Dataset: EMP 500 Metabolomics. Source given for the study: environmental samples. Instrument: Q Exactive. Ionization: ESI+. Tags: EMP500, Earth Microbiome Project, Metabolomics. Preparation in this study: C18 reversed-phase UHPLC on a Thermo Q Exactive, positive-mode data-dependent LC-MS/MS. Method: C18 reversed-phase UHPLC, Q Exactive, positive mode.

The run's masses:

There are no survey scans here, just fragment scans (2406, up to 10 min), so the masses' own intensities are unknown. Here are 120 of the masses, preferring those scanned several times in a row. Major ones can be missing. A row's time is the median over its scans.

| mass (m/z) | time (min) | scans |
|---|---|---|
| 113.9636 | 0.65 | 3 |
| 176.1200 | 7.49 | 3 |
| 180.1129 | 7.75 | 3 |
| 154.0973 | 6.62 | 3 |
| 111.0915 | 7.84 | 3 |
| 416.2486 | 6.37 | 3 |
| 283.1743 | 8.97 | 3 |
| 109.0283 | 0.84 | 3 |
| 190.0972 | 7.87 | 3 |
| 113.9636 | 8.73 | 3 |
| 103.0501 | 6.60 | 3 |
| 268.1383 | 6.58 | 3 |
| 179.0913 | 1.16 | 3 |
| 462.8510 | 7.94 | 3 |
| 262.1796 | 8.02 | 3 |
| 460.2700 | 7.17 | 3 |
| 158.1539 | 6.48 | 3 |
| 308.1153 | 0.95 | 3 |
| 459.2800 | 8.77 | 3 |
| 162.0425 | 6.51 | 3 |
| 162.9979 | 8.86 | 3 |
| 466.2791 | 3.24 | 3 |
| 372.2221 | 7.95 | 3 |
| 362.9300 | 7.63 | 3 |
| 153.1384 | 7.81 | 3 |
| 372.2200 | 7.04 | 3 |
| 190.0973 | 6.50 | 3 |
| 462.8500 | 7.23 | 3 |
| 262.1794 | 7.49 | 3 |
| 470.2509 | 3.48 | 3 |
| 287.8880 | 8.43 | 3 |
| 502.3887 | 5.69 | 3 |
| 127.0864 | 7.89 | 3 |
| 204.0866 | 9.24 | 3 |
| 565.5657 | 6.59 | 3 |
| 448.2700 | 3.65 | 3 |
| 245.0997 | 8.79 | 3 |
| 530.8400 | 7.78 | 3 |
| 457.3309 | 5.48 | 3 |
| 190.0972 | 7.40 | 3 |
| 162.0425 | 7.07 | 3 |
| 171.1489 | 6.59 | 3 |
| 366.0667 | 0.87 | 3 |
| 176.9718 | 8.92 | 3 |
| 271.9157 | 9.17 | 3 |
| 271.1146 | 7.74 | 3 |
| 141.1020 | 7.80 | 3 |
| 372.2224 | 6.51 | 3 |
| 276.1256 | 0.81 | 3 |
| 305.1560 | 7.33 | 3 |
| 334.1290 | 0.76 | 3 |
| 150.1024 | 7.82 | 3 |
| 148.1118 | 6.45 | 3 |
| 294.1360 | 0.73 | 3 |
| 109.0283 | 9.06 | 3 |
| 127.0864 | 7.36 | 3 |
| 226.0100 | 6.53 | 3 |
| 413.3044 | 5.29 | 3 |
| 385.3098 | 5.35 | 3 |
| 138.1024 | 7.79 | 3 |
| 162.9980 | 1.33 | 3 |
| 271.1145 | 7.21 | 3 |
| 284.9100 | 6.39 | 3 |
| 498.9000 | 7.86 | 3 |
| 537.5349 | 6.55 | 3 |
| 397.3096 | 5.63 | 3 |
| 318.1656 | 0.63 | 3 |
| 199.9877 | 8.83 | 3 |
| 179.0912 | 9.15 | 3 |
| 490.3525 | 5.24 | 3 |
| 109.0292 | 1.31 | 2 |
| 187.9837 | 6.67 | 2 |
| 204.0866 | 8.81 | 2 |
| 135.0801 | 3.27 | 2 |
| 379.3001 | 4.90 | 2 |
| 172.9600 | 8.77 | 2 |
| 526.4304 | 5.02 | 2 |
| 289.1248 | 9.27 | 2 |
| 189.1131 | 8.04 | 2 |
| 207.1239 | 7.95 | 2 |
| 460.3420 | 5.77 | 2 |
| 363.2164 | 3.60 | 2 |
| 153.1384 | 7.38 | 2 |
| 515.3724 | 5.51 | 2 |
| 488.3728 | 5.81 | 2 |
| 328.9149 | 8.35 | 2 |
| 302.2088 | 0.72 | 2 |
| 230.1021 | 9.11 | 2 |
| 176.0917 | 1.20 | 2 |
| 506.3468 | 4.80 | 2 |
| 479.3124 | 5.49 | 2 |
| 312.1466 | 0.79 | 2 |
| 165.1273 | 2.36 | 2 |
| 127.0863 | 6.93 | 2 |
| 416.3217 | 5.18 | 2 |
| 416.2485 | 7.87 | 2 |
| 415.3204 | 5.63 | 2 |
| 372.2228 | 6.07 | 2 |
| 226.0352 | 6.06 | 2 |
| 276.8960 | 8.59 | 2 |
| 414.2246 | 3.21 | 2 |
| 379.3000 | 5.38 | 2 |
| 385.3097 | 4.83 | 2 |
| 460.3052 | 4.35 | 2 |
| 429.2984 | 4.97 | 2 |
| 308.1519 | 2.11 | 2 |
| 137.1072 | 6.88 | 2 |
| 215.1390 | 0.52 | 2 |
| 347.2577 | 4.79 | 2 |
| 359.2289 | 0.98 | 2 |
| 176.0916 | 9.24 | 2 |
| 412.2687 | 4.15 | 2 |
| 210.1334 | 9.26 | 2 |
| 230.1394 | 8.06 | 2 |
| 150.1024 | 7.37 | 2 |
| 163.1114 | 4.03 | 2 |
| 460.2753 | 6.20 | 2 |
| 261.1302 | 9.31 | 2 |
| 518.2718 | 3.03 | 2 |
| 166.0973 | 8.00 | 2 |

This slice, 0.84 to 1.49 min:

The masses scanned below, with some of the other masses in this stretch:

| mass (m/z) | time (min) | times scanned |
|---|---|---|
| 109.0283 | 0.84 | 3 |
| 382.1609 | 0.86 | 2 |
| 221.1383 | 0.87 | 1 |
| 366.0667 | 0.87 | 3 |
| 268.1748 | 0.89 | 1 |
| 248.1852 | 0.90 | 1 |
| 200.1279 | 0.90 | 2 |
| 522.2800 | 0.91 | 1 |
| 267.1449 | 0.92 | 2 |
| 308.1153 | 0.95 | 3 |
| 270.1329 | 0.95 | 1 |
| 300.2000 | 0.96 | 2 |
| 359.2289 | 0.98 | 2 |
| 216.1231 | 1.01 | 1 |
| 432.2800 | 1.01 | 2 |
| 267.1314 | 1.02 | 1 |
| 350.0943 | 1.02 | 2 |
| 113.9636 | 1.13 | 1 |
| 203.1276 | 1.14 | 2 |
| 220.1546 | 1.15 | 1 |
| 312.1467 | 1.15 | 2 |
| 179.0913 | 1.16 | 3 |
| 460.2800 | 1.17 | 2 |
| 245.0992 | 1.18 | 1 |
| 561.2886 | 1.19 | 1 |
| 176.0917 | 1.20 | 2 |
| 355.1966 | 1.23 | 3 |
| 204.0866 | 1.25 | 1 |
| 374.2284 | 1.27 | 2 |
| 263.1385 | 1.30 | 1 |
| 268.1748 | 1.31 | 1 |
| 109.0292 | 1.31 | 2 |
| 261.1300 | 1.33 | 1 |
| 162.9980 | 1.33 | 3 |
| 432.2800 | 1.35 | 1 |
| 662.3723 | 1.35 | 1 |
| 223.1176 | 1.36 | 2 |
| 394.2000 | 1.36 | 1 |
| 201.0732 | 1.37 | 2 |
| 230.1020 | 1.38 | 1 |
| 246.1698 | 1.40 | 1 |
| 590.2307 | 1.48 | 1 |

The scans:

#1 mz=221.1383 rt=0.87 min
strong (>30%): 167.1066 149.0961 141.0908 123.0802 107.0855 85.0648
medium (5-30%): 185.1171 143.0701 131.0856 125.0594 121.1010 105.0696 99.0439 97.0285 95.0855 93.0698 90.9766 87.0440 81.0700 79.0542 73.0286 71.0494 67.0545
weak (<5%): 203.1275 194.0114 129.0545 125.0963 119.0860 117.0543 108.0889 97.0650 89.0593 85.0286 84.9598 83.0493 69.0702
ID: Ion C10H21O5+, likely [M+H]+ of C10H20O5; structure open. (p = 0.99).
Fragment ions: 67.0545 C5H7+ | 69.0702 C5H9+ | 71.0494 C4H7O+ | 73.0286 C3H5O2+ | 79.0542 C6H7+ | 81.0700 C6H9+ | 85.0286 C4H5O2+ | 85.0648 C5H9O+ | 87.0440 C4H7O2+ | 93.0698 C7H9+ | 95.0855 C7H11+ | 97.0285 C5H5O2+ | 97.0650 C6H9O+ | 99.0439 C5H7O2+ | 105.0696 C8H9+ | 107.0855 C8H11+ | 117.0543 C5H9O3+ | 121.1010 C9H13+ | 123.0802 C8H11O+ | 125.0594 C7H9O2+ | 125.0963 C8H13O+ | 131.0856 C10H11+ | 141.0908 C8H13O2+ | 143.0701 C7H11O3+ | 149.0961 C10H13O+ | 167.1066 C10H15O2+ | 185.1171 C10H17O3+

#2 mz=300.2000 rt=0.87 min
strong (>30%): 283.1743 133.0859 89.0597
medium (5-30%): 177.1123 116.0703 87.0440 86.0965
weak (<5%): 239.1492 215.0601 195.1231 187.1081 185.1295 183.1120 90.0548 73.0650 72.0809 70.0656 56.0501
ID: The ion is C12H30NO7+. (p = 1.00). Likely class: Organooxygen compounds.
Fragment ions: 87.0440 C4H7O2+ | 89.0597 C4H9O2+ | 133.0859 C6H13O3+ | 283.1743 C12H27O7+

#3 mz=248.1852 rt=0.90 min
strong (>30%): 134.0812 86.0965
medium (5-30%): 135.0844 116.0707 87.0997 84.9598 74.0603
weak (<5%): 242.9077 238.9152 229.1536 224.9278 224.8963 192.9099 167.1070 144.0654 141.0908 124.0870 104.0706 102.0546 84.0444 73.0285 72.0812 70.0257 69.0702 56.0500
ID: The ion is C12H26NO4+. (p = 0.93).
Fragment ions: 69.0702 C5H9+ | 74.0603 C3H8NO+ | 86.0965 C5H12N+ | 116.0707 C5H10NO2+ | 134.0812 C5H12NO3+

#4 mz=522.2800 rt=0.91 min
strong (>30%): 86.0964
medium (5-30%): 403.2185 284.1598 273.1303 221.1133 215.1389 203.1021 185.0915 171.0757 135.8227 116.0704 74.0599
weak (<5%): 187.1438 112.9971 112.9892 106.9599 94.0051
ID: Low-mass fragments fit 171.0757 C7H11N2O3+, 116.0704 C5H10NO2+, 86.0964 C5H12N+, 74.0599 C3H8NO+. Possible markers: 86.0964 (leucine or isoleucine immonium). Candidate ion formulas, none certain: C26H40N3O8+ 0.34.

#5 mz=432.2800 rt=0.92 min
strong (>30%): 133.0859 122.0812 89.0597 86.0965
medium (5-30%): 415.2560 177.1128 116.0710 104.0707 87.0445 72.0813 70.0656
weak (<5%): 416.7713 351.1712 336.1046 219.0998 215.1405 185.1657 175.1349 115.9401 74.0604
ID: The ion is C18H42NO10+. (p = 1.00). Likely class: Organooxygen compounds.
Fragment ions: 87.0445 C4H7O2+ | 89.0597 C4H9O2+ | 133.0859 C6H13O3+ | 177.1128 C8H17O4+

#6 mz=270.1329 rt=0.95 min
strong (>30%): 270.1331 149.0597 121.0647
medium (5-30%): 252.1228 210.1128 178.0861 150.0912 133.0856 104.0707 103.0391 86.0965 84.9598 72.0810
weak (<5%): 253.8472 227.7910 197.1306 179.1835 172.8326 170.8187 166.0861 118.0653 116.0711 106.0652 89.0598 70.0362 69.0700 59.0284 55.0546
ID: Ion C13H20NO5+, likely [M+H]+ of C13H19NO5; structure open. (p = 0.98). Likely class: Carboxylic acids and derivatives.
Possible structures for C13H19NO5 [M+H]+ (probability): COC(=O)C(NCC(O)C(O)CO)c1ccccc1 (in silico) 0.14 | O=C(O)C(Cc1ccccc1)NCC(O)C(O)CO 0.04 | not listed 0.82
Fragment ions: 72.0810 C4H10N+ | 86.0965 C5H12N+ | 103.0391 C4H7O3+ | 104.0707 C4H10NO2+ | 121.0647 C8H9O+ | 133.0856 C6H13O3+ | 149.0597 C9H9O2+ | 150.0912 C9H12NO+ | 178.0861 C10H12NO2+ | 210.1128 C11H16NO3+ | 252.1228 C13H18NO4+ | 270.1331 C13H20NO5+ (precursor)

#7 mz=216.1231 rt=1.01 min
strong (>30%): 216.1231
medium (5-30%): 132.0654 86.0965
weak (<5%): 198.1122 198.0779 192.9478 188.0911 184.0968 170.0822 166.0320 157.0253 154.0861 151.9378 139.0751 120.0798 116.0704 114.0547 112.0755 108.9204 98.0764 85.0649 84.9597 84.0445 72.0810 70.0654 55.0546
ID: Ion C10H18NO4+, likely [M+H]+ of C10H17NO4; structure open. (p = 0.82).
Fragment ions: 55.0546 C4H7+ | 70.0654 C4H8N+ | 72.0810 C4H10N+ | 84.0445 C4H6NO+ | 85.0649 C5H9O+ | 86.0965 C5H12N+ | 112.0755 C6H10NO+ | 114.0547 C5H8NO2+ | 116.0704 C5H10NO2+ | 120.0798 C8H10N+ | 132.0654 C5H10NO3+ | 139.0751 C8H11O2+ | 154.0861 C8H12NO2+ | 184.0968 C9H14NO3+ | 188.0911 C8H14NO4+ | 198.1122 C10H16NO3+ | 216.1231 C10H18NO4+ (precursor)

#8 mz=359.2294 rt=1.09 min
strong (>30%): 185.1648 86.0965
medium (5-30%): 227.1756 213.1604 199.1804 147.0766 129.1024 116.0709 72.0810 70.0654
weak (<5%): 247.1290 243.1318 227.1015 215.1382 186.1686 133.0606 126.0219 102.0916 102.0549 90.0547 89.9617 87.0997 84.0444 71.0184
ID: Ion C16H31N4O5+, likely [M+H]+ of C16H30N4O5; structure open. (p = 0.97). Likely class: Polypeptides.
Fragment ions: 70.0654 C4H8N+ | 72.0810 C4H10N+ | 86.0965 C5H12N+ | 116.0709 C5H10NO2+ | 129.1024 C6H13N2O+ | 147.0766 C5H11N2O3+ | 185.1648 C10H21N2O+ | 199.1804 C11H23N2O+ | 213.1604 C11H21N2O2+ | 227.1756 C12H23N2O2+

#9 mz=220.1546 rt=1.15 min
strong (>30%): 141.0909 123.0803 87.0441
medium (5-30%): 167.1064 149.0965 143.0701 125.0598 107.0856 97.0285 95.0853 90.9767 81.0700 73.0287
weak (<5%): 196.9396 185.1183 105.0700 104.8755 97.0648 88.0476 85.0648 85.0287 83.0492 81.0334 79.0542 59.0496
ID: Ion C10H22NO4+, likely [M+NH4]+ of C10H18O4; structure open. (p = 0.96).
Fragment ions: 73.0287 C3H5O2+ | 81.0700 C6H9+ | 87.0441 C4H7O2+ | 95.0853 C7H11+ | 97.0285 C5H5O2+ | 107.0856 C8H11+ | 123.0803 C8H11O+ | 125.0598 C7H9O2+ | 141.0909 C8H13O2+ | 143.0701 C7H11O3+ | 149.0965 C10H13O+ | 167.1064 C10H15O2+

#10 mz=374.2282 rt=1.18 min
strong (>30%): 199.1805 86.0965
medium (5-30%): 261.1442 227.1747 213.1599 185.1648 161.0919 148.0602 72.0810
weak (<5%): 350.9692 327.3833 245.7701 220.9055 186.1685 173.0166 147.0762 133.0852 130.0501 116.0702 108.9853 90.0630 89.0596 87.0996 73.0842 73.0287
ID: Ion C17H32N3O6+, likely [M+H]+ of C17H31N3O6; structure open. (p = 0.96).
Possible structures for C17H31N3O6 [M+H]+ (probability): Ile-Ile-Glu, CCC(C)C(N)C(=O)NC(C(=O)NC(CCC(=O)O)C(=O)O)C(C)CC 0.06 | Leu-Leu-Glu, CC(C)CC(N)C(=O)NC(CC(C)C)C(=O)NC(CCC(=O)O)C(=O)O 0.06 | Ile-Leu-Glu, CCC(C)C(N)C(=O)NC(CC(C)C)C(=O)NC(CCC(=O)O)C(=O)O 0.05 | not listed 0.83
Fragment ions: 72.0810 C4H10N+ | 86.0965 C5H12N+ | 148.0602 C5H10NO4+ | 161.0919 C6H13N2O3+ | 185.1648 C10H21N2O+ | 199.1805 C11H23N2O+ | 213.1599 C11H21N2O2+ | 227.1747 C12H23N2O2+ | 261.1442 C11H21N2O5+

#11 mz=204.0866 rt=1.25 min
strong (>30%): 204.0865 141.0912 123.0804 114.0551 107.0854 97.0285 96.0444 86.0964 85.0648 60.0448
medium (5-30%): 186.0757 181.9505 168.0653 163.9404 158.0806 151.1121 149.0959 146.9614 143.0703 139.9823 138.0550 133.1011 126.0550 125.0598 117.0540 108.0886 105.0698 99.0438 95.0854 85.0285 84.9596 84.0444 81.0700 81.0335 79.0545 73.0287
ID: The ion is C8H14NO5+. (p = 1.00).
Fragment ions: 60.0448 C2H6NO+ | 73.0287 C3H5O2+ | 79.0545 C6H7+ | 81.0335 C5H5O+ | 81.0700 C6H9+ | 84.0444 C4H6NO+ | 85.0285 C4H5O2+ | 85.0648 C5H9O+ | 86.0964 C5H12N+ | 95.0854 C7H11+ | 96.0444 C5H6NO+ | 97.0285 C5H5O2+ | 99.0438 C5H7O2+ | 114.0551 C5H8NO2+ | 117.0540 C5H9O3+ | 125.0598 C7H9O2+ | 126.0550 C6H8NO2+ | 138.0550 C7H8NO2+ | 143.0703 C7H11O3+ | 158.0806 C7H12NO3+ | 168.0653 C8H10NO3+ | 186.0757 C8H12NO4+ | 204.0865 C8H14NO5+ (precursor)

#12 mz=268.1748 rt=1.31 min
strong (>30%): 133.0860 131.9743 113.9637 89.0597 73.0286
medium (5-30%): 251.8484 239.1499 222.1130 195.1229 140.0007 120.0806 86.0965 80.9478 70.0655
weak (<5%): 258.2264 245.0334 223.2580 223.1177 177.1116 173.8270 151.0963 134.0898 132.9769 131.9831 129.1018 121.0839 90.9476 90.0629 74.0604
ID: The ion is C11H26NO6+. (p = 1.00).
Fragment ions: 73.0286 C3H5O2+ | 89.0597 C4H9O2+ | 133.0860 C6H13O3+ | 177.1116 C8H17O4+ | 195.1229 C8H19O5+ | 239.1499 C10H23O6+

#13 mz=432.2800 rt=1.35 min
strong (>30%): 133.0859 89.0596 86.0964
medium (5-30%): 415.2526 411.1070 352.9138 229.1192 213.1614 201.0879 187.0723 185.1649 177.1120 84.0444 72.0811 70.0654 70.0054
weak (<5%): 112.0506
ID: The ion is C18H42NO10+. (p = 1.00). Likely class: Organooxygen compounds.
Fragment ions: 89.0596 C4H9O2+ | 133.0859 C6H13O3+ | 177.1120 C8H17O4+ | 415.2526 C18H39O10+

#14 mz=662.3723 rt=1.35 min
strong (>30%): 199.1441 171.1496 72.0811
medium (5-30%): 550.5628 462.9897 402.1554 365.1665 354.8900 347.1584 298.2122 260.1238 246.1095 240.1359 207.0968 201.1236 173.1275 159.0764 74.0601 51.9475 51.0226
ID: Low-mass fragments fit 171.1496 C9H19N2O+, 159.0764 C6H11N2O3+, 74.0601 C3H8NO+, 72.0811 C4H10N+, 51.0226 C4H3+.

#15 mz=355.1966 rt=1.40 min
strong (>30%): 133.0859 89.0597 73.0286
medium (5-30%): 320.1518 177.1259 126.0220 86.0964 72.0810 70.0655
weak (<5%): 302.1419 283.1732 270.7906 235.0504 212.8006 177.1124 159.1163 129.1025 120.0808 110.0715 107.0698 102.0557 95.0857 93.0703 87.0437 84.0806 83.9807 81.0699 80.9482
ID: Low-mass fragments fit 133.0859 C6H13O3+, 89.0597 C4H9O2+, 86.0964 C5H12N+, 73.0286 C3H5O2+, 72.0810 C4H10N+, 70.0655 C4H8N+. Possible markers: 133.0859 (polyethylene glycol unit), 89.0597 (polyethylene glycol unit). Candidate ion formulas, none certain: C16H27N4O5+ 0.15.

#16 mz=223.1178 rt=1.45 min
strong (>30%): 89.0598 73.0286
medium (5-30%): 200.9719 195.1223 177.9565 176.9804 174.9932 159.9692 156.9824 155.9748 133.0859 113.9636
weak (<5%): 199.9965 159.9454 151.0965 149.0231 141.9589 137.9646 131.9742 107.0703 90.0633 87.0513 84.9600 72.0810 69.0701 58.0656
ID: Tentatively 2-[2-[2-(2-hydroxyethoxy)ethoxy]ethoxy]ethyl formate, O=COCCOCCOCCOCCO (C9H18O6, [M+H]+). (p = 0.50). Likely class: Carboxylic acids and derivatives.
Possible structures for C9H18O6 [M+H]+ (probability): 2-[2-[2-(2-hydroxyethoxy)ethoxy]ethoxy]ethyl formate, O=COCCOCCOCCOCCO 0.50 | not listed 0.50
Fragment ions: 73.0286 C3H5O2+ | 89.0598 C4H9O2+ | 133.0859 C6H13O3+ | 195.1223 C8H19O5+

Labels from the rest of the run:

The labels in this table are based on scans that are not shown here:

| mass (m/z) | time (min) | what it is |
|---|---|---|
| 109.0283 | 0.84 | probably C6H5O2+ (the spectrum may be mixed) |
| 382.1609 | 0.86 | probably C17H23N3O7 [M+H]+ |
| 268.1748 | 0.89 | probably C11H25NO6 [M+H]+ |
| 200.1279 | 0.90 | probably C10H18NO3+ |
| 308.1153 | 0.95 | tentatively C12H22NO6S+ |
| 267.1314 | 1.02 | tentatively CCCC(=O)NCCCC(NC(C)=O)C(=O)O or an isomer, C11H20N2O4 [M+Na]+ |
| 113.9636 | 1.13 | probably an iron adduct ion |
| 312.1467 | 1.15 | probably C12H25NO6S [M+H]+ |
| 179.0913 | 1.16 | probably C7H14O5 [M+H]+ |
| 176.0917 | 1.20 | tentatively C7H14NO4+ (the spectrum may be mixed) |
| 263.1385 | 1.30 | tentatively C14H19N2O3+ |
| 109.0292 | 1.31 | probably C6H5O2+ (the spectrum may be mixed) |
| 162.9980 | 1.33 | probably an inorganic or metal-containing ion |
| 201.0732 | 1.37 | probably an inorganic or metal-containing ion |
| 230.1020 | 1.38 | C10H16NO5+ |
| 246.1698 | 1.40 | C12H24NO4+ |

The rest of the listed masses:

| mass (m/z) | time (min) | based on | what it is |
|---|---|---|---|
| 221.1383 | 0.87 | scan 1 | probably C10H20O5 [M+H]+ |
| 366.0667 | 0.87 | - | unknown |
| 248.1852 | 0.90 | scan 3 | C12H26NO4+ |
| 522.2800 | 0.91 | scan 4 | unknown |
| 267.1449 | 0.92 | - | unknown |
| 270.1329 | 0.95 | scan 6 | probably C13H19NO5 [M+H]+ |
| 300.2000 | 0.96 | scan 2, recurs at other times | C12H30NO7+ (perhaps background, or a peak's tail) |
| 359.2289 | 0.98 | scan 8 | probably C16H30N4O5 [M+H]+ |
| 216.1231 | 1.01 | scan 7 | probably C10H17NO4 [M+H]+ |
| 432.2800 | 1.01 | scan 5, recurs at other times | C18H42NO10+ (perhaps background, or a peak's tail) |
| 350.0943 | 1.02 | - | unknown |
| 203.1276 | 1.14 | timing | probably [M+H]+ of the molecule that gives 220.1546 (C10H18O4) |
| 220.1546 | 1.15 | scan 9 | probably C10H18O4 [M+NH4]+ |
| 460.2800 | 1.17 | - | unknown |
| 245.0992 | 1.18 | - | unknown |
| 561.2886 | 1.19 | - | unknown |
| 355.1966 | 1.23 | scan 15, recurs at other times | unknown (perhaps background, or a peak's tail) |
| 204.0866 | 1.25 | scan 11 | C8H14NO5+ |
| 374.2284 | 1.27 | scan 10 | probably C17H31N3O6 [M+H]+ |
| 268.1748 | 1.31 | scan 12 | C11H26NO6+ |
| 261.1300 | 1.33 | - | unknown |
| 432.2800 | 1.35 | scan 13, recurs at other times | C18H42NO10+ (perhaps background, or a peak's tail) |
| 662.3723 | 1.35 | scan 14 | unknown |
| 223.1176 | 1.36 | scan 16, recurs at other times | tentatively 2-[2-[2-(2-hydroxyethoxy)ethoxy]ethoxy]ethyl formate, C9H18O6 [M+H]+, usually a lab contaminant (perhaps background, or a peak's tail) |
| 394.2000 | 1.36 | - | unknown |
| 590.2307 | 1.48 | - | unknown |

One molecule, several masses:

- At 1.15 min, 2 masses probably come from one molecule, C10H18O4: 220.1546 [M+NH4]+ and 203.1276 [M+H]+.